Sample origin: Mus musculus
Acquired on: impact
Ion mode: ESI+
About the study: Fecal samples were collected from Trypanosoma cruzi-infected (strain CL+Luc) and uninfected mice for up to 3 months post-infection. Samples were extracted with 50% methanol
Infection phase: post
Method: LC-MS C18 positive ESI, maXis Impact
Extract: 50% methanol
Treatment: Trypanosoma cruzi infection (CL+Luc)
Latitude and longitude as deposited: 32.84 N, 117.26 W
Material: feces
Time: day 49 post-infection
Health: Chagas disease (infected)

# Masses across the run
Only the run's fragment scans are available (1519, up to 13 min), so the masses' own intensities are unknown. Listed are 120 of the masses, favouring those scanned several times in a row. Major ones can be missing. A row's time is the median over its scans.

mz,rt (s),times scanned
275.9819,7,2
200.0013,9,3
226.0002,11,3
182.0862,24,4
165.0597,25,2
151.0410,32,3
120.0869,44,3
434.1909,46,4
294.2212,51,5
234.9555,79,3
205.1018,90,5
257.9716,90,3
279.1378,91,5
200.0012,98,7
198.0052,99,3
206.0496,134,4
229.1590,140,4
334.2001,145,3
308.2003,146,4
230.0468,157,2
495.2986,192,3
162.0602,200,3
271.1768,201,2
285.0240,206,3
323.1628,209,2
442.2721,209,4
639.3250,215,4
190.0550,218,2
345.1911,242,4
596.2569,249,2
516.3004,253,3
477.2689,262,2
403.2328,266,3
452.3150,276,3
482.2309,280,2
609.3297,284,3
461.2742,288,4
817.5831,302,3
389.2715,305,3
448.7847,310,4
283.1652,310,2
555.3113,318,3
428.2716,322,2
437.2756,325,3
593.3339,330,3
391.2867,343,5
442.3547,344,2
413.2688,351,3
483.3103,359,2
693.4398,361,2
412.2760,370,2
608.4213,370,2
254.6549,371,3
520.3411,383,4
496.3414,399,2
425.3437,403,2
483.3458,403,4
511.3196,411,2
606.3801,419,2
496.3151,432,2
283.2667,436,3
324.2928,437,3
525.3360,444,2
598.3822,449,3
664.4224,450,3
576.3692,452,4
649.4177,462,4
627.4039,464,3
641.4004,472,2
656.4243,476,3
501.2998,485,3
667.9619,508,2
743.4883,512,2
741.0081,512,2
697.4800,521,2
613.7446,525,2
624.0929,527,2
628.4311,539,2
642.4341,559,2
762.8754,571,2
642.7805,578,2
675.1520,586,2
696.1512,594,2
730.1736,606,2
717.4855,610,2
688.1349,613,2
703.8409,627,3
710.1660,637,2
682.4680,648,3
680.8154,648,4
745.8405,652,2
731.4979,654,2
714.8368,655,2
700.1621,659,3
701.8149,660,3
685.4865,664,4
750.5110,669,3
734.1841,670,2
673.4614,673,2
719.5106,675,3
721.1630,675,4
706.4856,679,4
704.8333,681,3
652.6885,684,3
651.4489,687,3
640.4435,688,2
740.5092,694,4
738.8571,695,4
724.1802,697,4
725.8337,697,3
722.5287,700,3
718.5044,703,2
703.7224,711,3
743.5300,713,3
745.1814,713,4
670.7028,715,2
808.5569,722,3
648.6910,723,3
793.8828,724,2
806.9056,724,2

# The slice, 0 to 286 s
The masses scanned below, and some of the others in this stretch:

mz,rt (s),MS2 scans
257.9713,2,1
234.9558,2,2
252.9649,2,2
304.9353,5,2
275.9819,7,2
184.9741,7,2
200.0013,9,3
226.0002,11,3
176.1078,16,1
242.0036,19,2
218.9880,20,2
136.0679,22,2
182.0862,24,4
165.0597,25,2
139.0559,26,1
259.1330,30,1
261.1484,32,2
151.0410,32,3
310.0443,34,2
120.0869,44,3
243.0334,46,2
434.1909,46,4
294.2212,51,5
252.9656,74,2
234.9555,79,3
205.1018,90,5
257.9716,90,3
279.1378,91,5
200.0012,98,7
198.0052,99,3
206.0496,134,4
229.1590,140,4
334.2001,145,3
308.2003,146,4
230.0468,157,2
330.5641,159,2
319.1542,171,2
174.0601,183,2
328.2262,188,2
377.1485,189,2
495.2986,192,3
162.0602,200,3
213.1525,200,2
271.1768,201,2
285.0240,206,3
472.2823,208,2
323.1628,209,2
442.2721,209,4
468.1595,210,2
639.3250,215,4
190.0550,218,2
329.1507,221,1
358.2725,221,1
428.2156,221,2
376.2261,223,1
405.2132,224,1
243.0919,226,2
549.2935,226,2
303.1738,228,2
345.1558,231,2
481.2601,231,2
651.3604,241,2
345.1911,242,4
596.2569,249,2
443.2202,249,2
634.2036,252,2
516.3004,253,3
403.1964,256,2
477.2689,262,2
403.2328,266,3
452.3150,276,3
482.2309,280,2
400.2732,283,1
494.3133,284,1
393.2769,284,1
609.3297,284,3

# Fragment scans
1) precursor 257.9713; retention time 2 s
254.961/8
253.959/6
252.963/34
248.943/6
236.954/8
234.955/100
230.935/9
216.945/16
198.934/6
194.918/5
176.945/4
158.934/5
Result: Reads as inorganic or metal-containing ion. Confidence 0.80.

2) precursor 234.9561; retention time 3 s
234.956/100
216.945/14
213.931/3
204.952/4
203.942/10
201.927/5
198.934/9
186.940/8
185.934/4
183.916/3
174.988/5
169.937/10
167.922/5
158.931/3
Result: Reads as inorganic or metal-containing ion. Confidence 0.80.

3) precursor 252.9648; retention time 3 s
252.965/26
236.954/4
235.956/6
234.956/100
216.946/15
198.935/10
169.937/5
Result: Reads as inorganic or metal-containing ion. Confidence 0.80.

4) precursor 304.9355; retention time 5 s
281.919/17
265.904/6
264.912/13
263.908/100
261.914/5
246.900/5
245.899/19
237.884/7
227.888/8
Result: Reads as inorganic or metal-containing ion. Confidence 0.80.

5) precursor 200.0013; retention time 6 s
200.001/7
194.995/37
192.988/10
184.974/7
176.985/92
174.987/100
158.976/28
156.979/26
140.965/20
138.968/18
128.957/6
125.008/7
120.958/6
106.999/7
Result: Reads as inorganic or metal-containing ion. Confidence 0.80.

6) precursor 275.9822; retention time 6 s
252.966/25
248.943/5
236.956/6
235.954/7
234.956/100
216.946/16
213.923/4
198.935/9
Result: Reads as inorganic or metal-containing ion. Confidence 0.80.

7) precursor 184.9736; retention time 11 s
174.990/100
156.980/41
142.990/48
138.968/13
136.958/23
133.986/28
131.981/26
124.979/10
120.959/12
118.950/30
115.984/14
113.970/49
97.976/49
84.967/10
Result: Reads as inorganic or metal-containing ion. Confidence 0.80.

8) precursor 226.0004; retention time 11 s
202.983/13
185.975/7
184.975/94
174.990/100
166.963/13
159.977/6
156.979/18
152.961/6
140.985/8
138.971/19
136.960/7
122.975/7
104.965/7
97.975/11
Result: Reads as inorganic or metal-containing ion. Confidence 0.80.

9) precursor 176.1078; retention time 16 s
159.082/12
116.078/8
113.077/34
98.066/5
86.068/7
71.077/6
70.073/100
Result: Best ion formula, uncertain: C11H14NO+. This ion alone may not settle the call. Some main peaks are unassigned, so the spectrum may be mixed.

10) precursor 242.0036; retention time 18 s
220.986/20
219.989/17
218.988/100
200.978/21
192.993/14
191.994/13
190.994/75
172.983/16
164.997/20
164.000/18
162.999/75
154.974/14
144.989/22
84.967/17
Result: Reads as inorganic or metal-containing ion. Confidence 0.80.

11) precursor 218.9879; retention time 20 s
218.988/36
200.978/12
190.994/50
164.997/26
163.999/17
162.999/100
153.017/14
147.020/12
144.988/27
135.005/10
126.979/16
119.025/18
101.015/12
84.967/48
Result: Precursor loses H2O to 200.978, CO to 190.994, C2H2O3 to 144.988. No confident formula. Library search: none.

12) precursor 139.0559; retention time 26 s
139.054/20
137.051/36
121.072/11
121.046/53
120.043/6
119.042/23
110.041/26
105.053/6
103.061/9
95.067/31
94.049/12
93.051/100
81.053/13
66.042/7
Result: Precursor loses H2O to 121.046, CO2 to 95.067, CH2O2 to 93.051. No confident formula. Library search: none.

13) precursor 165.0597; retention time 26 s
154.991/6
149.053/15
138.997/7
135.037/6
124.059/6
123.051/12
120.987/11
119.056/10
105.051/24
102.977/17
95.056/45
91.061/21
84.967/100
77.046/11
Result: Reads as inorganic or metal-containing ion. This scan alone may not settle the call. Confidence 0.63.

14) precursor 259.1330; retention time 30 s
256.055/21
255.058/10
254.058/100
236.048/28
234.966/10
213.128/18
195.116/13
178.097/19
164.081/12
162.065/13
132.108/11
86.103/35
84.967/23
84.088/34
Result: Precursor loses CH2O2 to 213.128, CH2O2 + H2O to 195.116. No confident formula. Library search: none.

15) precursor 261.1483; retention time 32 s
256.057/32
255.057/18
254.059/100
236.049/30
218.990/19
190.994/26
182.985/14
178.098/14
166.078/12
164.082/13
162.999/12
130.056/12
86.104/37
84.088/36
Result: No confident formula. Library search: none.

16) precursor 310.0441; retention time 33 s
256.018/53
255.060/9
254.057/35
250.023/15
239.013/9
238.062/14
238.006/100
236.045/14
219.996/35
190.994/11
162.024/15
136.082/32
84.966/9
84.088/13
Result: Precursor loses C2H4O2 to 250.023, C2H2O3 to 236.045. No confident formula. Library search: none.

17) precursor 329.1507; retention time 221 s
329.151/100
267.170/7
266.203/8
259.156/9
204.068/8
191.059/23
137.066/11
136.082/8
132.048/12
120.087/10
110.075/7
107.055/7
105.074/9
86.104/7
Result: Best ion formula, uncertain: C16H22N2NaO4+. This ion alone may not settle the call.

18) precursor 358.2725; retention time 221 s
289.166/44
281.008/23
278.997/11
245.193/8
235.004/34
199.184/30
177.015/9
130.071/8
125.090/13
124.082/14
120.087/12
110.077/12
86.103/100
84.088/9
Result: Best ion formula, uncertain: C18H36N3O4+. This scan alone may not settle the call. Some main peaks are unassigned, so the spectrum may be mixed.

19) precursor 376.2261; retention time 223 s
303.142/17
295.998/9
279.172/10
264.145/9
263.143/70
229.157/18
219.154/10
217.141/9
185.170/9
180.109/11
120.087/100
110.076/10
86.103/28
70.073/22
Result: Best ion formula, uncertain: C20H30N3O4+. This scan alone may not settle the call. Some main peaks are unassigned, so the spectrum may be mixed.

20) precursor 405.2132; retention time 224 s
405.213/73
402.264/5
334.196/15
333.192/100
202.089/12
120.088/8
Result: Ion C17H34NaO9+, likely [M+Na]+ of C17H34O9; structure open. Confidence 0.83.
Ranked candidates for C17H34O9 [M+Na]+:
- CCOCCOCCOCCOCCOCCOCCOCCC(=O)O (0.24)
- other (0.76)

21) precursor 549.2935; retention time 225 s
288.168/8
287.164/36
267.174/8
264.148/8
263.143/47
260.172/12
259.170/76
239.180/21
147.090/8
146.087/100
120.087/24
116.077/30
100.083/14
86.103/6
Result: Best ion formula, uncertain: C27H41N4O8+. Confidence 0.63.
Assigned peaks:
- m/z 239.180 C18H23+

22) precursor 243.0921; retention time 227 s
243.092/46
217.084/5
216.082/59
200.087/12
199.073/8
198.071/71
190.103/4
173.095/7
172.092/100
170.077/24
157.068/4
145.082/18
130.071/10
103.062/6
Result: Best ion formula, uncertain: C17H11N2+. Possibly formed in the source. Some main peaks are unassigned, so the spectrum may be mixed.

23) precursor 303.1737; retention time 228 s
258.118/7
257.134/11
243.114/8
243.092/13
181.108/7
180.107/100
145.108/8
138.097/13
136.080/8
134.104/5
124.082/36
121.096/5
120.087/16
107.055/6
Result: Best ion formula, uncertain: C17H23N2O3+. This scan alone may not settle the call. Some main peaks are unassigned, so the spectrum may be mixed.

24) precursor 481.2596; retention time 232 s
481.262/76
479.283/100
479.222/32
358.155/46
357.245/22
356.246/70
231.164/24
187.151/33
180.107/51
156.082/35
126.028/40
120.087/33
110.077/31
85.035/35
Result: Ion C21H41N2O8S+, likely [M+H]+ of C21H40N2O8S; structure open. Confidence 0.88. Class: Fatty Acyls. This scan alone may not settle the call.
Ranked candidates for C21H40N2O8S [M+H]+:
- C[N+](C)(C)CC(CC(=O)[O-])OC(=O)CCCCCCCCCCC(=O)NCCS(=O)(=O)O (in silico) (0.18)
- other (0.82)
Assigned peaks:
- m/z 156.082 C11H10N+
- m/z 180.107 C7H18NO2S+
- m/z 187.151 C14H19+
- m/z 356.246 C19H34NO5+
- m/z 357.245 C20H37O3S+
- m/z 358.155 C13H28NO8S+
- m/z 481.262 precursor

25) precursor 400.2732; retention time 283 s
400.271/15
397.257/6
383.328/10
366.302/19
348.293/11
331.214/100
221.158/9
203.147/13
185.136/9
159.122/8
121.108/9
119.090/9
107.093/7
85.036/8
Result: Best ion formula, uncertain: C21H38NO6+. Confidence 0.69.
Assigned peaks:
- m/z 331.214 C17H31O6+ loss of C4H7N
- m/z 400.271 precursor

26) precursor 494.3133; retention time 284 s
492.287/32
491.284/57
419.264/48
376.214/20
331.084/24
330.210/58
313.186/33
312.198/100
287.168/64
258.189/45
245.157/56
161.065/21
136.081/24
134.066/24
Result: Best ion formula, uncertain: C27H44NO7+. This spectrum alone may not be enough to confirm it.

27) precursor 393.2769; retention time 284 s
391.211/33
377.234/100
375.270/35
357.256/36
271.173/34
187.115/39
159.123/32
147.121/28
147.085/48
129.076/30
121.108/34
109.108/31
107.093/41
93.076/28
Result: Precursor loses 2 H2O to 357.256. No confident formula. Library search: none.

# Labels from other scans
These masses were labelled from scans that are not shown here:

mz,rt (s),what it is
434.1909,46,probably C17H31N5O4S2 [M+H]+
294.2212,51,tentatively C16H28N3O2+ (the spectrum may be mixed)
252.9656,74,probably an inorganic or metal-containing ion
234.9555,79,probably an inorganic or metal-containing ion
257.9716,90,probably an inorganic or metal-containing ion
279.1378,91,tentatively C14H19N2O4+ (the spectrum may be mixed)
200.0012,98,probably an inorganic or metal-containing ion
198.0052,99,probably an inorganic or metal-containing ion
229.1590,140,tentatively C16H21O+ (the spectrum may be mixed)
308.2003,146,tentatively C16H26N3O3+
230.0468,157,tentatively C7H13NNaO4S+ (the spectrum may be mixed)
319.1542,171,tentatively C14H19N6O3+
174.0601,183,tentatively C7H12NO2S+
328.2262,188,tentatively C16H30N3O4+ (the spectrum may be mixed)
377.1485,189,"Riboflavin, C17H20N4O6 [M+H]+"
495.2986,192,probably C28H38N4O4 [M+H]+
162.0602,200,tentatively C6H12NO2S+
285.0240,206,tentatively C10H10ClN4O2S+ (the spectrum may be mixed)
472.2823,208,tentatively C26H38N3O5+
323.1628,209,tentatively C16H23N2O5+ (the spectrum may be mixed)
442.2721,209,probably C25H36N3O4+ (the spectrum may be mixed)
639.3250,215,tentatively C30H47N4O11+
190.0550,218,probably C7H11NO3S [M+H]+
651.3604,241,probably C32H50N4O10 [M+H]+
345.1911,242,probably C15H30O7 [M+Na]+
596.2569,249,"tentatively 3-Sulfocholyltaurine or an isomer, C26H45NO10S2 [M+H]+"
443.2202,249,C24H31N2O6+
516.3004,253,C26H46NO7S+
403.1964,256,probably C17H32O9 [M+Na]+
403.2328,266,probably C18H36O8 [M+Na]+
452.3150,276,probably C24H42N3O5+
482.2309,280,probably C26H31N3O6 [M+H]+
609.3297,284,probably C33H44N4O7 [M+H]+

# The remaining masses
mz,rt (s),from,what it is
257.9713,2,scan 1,probably an inorganic or metal-containing ion
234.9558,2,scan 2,probably an inorganic or metal-containing ion
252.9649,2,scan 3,probably an inorganic or metal-containing ion
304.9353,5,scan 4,probably an inorganic or metal-containing ion
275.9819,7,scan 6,probably an inorganic or metal-containing ion
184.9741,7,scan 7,probably an inorganic or metal-containing ion
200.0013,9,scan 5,probably an inorganic or metal-containing ion
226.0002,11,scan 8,probably an inorganic or metal-containing ion
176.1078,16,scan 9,tentatively C11H14NO+ (the spectrum may be mixed)
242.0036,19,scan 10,probably an inorganic or metal-containing ion
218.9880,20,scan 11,no label
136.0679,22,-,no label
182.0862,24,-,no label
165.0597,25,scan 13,probably an inorganic or metal-containing ion
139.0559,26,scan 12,no label
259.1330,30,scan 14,no label
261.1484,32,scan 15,no label
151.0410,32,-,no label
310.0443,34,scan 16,no label
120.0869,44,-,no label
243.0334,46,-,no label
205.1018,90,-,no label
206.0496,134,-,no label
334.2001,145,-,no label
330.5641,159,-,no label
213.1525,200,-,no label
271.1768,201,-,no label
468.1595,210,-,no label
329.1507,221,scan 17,tentatively C16H22N2NaO4+
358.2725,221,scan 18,tentatively C18H36N3O4+ (the spectrum may be mixed)
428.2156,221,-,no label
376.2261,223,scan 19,tentatively C20H30N3O4+ (the spectrum may be mixed)
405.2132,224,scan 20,probably C17H34O9 [M+Na]+
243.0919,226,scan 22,tentatively C17H11N2+ (the spectrum may be mixed)
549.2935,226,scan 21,tentatively C27H41N4O8+
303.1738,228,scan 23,tentatively C17H23N2O3+ (the spectrum may be mixed)
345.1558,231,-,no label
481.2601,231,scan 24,probably C21H40N2O8S [M+H]+
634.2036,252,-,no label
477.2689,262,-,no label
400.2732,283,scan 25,tentatively C21H38NO6+
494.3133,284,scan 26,tentatively C27H44NO7+
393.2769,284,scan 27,no label